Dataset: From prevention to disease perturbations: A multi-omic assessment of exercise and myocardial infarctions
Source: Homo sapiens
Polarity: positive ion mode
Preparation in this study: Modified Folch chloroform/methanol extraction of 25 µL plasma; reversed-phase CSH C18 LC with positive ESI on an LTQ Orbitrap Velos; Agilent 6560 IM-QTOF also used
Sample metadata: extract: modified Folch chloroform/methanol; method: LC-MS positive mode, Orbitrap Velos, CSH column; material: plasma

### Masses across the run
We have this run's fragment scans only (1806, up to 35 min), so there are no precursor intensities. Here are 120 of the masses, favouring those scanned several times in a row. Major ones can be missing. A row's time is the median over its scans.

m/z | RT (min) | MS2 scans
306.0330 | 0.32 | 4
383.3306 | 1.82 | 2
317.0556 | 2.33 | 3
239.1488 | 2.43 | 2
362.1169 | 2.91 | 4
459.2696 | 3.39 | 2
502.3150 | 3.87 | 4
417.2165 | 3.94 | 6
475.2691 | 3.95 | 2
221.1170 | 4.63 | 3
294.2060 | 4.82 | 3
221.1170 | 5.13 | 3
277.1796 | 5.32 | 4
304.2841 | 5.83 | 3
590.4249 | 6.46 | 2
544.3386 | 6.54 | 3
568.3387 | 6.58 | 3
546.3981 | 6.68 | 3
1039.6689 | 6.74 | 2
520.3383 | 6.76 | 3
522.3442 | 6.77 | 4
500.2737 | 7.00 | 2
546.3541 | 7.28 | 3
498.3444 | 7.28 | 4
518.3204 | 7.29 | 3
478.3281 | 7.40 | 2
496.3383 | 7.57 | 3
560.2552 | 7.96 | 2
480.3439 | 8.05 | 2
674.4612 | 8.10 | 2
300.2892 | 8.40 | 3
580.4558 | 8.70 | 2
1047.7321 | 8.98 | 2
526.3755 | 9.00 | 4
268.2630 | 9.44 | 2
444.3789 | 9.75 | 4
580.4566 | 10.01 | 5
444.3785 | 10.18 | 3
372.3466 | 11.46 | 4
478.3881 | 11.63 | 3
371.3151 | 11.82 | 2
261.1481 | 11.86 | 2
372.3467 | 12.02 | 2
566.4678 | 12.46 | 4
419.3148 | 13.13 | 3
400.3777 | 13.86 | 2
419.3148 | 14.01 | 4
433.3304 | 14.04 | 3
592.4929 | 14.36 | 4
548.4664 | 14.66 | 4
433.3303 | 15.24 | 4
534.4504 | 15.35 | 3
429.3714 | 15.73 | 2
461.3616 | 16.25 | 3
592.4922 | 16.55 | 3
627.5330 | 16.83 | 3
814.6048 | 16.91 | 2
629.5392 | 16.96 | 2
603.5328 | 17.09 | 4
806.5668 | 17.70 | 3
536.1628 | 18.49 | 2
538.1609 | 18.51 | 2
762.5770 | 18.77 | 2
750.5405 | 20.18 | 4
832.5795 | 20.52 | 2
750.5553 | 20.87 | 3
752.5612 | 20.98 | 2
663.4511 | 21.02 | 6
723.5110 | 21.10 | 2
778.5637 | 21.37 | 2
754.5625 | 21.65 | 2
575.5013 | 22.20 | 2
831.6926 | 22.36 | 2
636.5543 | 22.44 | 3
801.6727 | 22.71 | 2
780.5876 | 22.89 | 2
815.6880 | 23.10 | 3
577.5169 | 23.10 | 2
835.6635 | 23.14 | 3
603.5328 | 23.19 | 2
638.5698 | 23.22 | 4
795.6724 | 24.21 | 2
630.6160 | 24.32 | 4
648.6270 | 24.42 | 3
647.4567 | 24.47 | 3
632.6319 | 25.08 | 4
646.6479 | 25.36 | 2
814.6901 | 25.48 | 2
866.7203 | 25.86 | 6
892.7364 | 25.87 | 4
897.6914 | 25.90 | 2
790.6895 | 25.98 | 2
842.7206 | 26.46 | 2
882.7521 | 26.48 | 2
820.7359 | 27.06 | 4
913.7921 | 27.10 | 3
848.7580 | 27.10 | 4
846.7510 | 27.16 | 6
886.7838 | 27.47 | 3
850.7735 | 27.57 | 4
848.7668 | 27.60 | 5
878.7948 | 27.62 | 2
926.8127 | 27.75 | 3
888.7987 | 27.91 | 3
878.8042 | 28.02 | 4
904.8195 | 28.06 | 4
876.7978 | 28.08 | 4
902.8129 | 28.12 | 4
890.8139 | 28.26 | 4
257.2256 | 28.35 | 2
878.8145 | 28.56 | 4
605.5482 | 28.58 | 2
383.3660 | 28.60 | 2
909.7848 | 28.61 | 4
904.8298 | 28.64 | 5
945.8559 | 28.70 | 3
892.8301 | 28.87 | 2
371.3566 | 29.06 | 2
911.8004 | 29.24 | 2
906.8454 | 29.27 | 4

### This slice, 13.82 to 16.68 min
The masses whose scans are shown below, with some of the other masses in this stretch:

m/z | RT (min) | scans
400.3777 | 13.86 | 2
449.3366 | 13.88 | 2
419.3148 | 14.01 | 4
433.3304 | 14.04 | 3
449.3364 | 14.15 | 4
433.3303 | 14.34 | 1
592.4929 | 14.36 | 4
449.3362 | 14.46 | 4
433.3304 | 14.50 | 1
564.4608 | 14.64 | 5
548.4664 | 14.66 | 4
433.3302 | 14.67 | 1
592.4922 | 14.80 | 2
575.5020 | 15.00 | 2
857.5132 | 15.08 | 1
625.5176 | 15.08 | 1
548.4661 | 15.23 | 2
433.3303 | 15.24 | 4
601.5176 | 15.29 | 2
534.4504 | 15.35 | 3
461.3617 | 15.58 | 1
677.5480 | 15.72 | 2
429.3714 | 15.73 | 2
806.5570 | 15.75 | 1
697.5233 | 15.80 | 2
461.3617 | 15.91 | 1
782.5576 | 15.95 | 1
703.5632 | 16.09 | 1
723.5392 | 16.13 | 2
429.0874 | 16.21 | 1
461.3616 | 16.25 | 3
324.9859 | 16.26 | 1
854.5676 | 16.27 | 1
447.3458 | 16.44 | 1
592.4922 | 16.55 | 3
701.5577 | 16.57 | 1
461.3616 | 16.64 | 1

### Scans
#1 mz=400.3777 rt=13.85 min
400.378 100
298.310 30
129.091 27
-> Assigned ions: 298.310 C19H40NO+, 129.091 C7H13O2+. Ion formula probably C24H50NO3+.

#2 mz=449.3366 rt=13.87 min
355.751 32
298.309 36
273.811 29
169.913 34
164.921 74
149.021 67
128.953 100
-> Ion formula probably C26H45N2O4+. This scan alone may not settle the call.

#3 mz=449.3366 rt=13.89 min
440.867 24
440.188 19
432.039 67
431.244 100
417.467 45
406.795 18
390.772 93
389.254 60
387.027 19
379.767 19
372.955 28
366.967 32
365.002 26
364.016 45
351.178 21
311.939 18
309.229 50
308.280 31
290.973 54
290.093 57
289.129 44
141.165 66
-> Ion formula probably C26H45N2O4+. This scan alone may not settle the call. Some main peaks are unassigned, so the spectrum may be mixed.

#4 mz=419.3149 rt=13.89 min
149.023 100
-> Tentatively Octyl decyl phthalate, CCCCCCCCCCOC(=O)c1ccccc1C(=O)OCCCCCCCC or a related isomer (C26H42O4, [M+H]+).

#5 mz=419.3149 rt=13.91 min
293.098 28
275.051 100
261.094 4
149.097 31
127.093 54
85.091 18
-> Ion formula C26H43O4+; adduct and structure open. This scan alone may not settle the call. Some main peaks are unassigned, so the spectrum may be mixed.

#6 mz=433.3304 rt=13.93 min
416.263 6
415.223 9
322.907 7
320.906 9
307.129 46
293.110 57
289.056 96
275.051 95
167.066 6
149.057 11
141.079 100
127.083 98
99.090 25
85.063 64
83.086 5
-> Ion formula probably C27H45O4+. This scan alone may not settle the call. Some main peaks are unassigned, so the spectrum may be mixed.

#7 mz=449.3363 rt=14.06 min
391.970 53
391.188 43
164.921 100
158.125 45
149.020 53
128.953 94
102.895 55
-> Ion formula probably C26H45N2O4+. This scan alone may not settle the call.

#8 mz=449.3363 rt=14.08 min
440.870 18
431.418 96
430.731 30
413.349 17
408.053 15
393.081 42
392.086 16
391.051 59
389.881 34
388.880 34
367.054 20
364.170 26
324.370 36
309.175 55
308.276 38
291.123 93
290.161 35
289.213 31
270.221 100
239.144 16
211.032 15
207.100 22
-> Ion formula probably C26H45N2O4+. Some main peaks are unassigned, so the spectrum may be mixed.

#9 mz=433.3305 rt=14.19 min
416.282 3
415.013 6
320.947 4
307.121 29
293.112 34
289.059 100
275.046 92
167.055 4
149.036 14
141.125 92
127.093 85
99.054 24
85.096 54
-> Ion formula probably C27H45O4+. This scan alone may not settle the call. Some main peaks are unassigned, so the spectrum may be mixed.

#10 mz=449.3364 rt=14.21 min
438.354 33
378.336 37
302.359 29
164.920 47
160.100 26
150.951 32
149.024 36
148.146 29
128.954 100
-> Ion formula probably C26H45N2O4+. This scan alone may not settle the call.

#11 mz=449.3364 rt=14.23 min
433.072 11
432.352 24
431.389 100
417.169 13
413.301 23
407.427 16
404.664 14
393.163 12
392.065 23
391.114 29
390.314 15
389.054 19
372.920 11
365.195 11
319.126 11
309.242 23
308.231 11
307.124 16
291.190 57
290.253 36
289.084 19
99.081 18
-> Ion formula probably C26H45N2O4+. This scan alone may not settle the call. Some main peaks are unassigned, so the spectrum may be mixed.

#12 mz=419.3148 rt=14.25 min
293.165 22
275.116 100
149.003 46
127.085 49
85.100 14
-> Ion formula probably C26H43O4+. This scan alone may not settle the call. Some main peaks are unassigned, so the spectrum may be mixed.

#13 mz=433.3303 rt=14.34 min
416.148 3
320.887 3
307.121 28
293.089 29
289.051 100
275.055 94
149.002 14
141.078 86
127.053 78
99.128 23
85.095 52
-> Ion formula probably C27H45O4+. This scan alone may not settle the call. Some main peaks are unassigned, so the spectrum may be mixed.

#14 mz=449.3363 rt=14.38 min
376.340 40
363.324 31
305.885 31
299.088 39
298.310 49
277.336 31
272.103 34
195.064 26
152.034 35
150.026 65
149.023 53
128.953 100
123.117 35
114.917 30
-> Ion formula probably C26H45N2O4+. This scan alone may not settle the call.

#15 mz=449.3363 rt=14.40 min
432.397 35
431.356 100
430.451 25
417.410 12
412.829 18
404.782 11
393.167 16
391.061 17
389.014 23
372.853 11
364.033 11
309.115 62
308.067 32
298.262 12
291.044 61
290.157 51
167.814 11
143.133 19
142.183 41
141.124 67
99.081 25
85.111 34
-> Ion formula probably C26H45N2O4+. This scan alone may not settle the call. Some main peaks are unassigned, so the spectrum may be mixed.

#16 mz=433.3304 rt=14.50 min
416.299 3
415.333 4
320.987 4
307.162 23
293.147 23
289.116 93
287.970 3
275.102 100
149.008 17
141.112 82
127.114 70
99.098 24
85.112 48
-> Ion formula probably C27H45O4+. This scan alone may not settle the call. Some main peaks are unassigned, so the spectrum may be mixed.

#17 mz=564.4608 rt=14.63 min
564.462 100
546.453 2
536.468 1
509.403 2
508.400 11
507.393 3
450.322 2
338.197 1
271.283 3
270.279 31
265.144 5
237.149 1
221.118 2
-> Assigned ions: 508.400 C30H54NO5+, 270.279 C17H36NO+. Formula only (level 4): C34H61NO5, [M+H]+.

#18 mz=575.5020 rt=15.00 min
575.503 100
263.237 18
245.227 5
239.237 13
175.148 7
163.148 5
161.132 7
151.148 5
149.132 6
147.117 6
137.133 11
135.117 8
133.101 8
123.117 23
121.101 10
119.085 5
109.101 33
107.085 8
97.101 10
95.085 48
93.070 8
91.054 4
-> Assigned ions: 263.237 C18H31O+, 239.237 C16H31O+, 137.133 C10H17+, 123.117 C9H15+, 109.101 C8H13+, 95.085 C7H11+. Ion formula C37H67O4+; adduct and structure open. Likely class: Glycerolipids.

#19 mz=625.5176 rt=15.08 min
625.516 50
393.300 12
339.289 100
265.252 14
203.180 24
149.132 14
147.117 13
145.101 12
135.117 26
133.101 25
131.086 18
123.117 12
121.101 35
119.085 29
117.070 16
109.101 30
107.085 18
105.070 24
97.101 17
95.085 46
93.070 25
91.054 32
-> Assigned ions: 339.289 C21H39O3+, 121.101 C9H13+, 95.085 C7H11+. Ion C41H69O4+, likely [M+H-H2O]+ of C41H70O5; structure open.

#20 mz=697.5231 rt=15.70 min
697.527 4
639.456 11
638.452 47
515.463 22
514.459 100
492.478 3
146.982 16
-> Fragment formulas: 638.452 C34H66NNaO6P+, 146.982 C2H5NaO4P+. [M+Na]+ of SM 32:1;O2, C37H75N2O6P.

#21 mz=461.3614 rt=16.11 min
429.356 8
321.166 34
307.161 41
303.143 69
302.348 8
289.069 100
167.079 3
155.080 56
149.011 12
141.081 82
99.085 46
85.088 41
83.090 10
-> Ion formula C29H49O4+; adduct and structure open. This scan alone may not settle the call. Some main peaks are unassigned, so the spectrum may be mixed.

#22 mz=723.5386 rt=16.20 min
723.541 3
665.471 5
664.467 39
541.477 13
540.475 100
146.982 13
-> Fragments: 664.467 C36H68NNaO6P+, 146.982 C2H5NaO4P+. [M+Na]+ of SM 34:2;O2, C39H77N2O6P.

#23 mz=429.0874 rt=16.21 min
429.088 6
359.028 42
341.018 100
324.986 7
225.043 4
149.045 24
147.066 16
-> Reads as siloxane background ion.

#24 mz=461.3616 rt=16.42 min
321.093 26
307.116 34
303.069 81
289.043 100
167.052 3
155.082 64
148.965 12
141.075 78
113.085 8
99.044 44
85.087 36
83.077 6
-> Ion formula C29H49O4+; adduct and structure open. This scan alone may not settle the call. Some main peaks are unassigned, so the spectrum may be mixed.

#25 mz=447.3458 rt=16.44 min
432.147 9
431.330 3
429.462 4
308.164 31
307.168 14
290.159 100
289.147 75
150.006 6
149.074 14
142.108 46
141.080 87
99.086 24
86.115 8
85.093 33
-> Ion formula probably C28H47O4+. This scan alone may not settle the call. Some main peaks are unassigned, so the spectrum may be mixed.

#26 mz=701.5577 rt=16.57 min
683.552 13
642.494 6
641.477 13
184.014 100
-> Ion formula probably C39H78N2O6P+. This scan alone may not settle the call.

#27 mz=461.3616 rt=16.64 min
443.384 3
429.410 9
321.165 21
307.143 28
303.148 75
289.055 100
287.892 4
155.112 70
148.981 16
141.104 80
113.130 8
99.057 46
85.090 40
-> Ion formula C29H49O4+; adduct and structure open. This scan alone may not settle the call. Some main peaks are unassigned, so the spectrum may be mixed.

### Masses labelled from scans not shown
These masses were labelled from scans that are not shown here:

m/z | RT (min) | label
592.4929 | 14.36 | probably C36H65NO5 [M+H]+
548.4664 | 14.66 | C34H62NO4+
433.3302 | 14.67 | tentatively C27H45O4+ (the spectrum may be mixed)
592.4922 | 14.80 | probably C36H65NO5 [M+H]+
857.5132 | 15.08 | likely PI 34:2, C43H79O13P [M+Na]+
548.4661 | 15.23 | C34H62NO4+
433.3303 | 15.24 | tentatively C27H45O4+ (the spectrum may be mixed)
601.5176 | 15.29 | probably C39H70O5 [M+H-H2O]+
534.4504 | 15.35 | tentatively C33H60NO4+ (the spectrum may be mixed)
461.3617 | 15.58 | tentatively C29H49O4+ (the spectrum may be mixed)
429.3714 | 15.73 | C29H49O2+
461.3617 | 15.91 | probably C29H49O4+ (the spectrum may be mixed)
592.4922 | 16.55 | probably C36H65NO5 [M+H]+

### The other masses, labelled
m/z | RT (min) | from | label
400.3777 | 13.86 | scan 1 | tentatively C24H50NO3+
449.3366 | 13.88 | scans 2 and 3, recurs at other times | tentatively C26H45N2O4+ (perhaps background, or a peak's tail)
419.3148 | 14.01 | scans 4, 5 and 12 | tentatively Octyl decyl phthalate or an isomer, C26H42O4 [M+H]+, usually a lab contaminant
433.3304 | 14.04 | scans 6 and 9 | tentatively C27H45O4+ (the spectrum may be mixed)
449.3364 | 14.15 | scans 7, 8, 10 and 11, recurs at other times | tentatively C26H45N2O4+ (perhaps background, or a peak's tail)
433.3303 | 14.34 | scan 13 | tentatively C27H45O4+ (the spectrum may be mixed)
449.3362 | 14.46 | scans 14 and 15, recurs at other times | tentatively C26H45N2O4+ (perhaps background, or a peak's tail)
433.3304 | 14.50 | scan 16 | tentatively C27H45O4+ (the spectrum may be mixed)
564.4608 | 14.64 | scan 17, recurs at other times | probably C34H61NO5 [M+H]+ (perhaps background, or a peak's tail)
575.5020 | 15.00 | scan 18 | C37H67O4+
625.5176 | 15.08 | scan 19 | probably C41H70O5 [M+H-H2O]+
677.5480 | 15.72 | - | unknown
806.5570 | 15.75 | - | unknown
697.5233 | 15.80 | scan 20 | SM 32:1;O2, C37H75N2O6P [M+Na]+
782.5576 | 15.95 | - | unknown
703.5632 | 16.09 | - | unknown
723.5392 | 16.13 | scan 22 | SM 34:2;O2, C39H77N2O6P [M+Na]+
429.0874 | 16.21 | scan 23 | probably a siloxane background ion
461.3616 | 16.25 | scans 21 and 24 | probably C29H49O4+ (the spectrum may be mixed)
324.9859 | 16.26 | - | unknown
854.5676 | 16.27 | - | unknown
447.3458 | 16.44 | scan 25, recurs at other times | tentatively C28H47O4+ (the spectrum may be mixed) (perhaps background, or a peak's tail)
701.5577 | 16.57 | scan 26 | tentatively C39H78N2O6P+
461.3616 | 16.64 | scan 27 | probably C29H49O4+ (the spectrum may be mixed)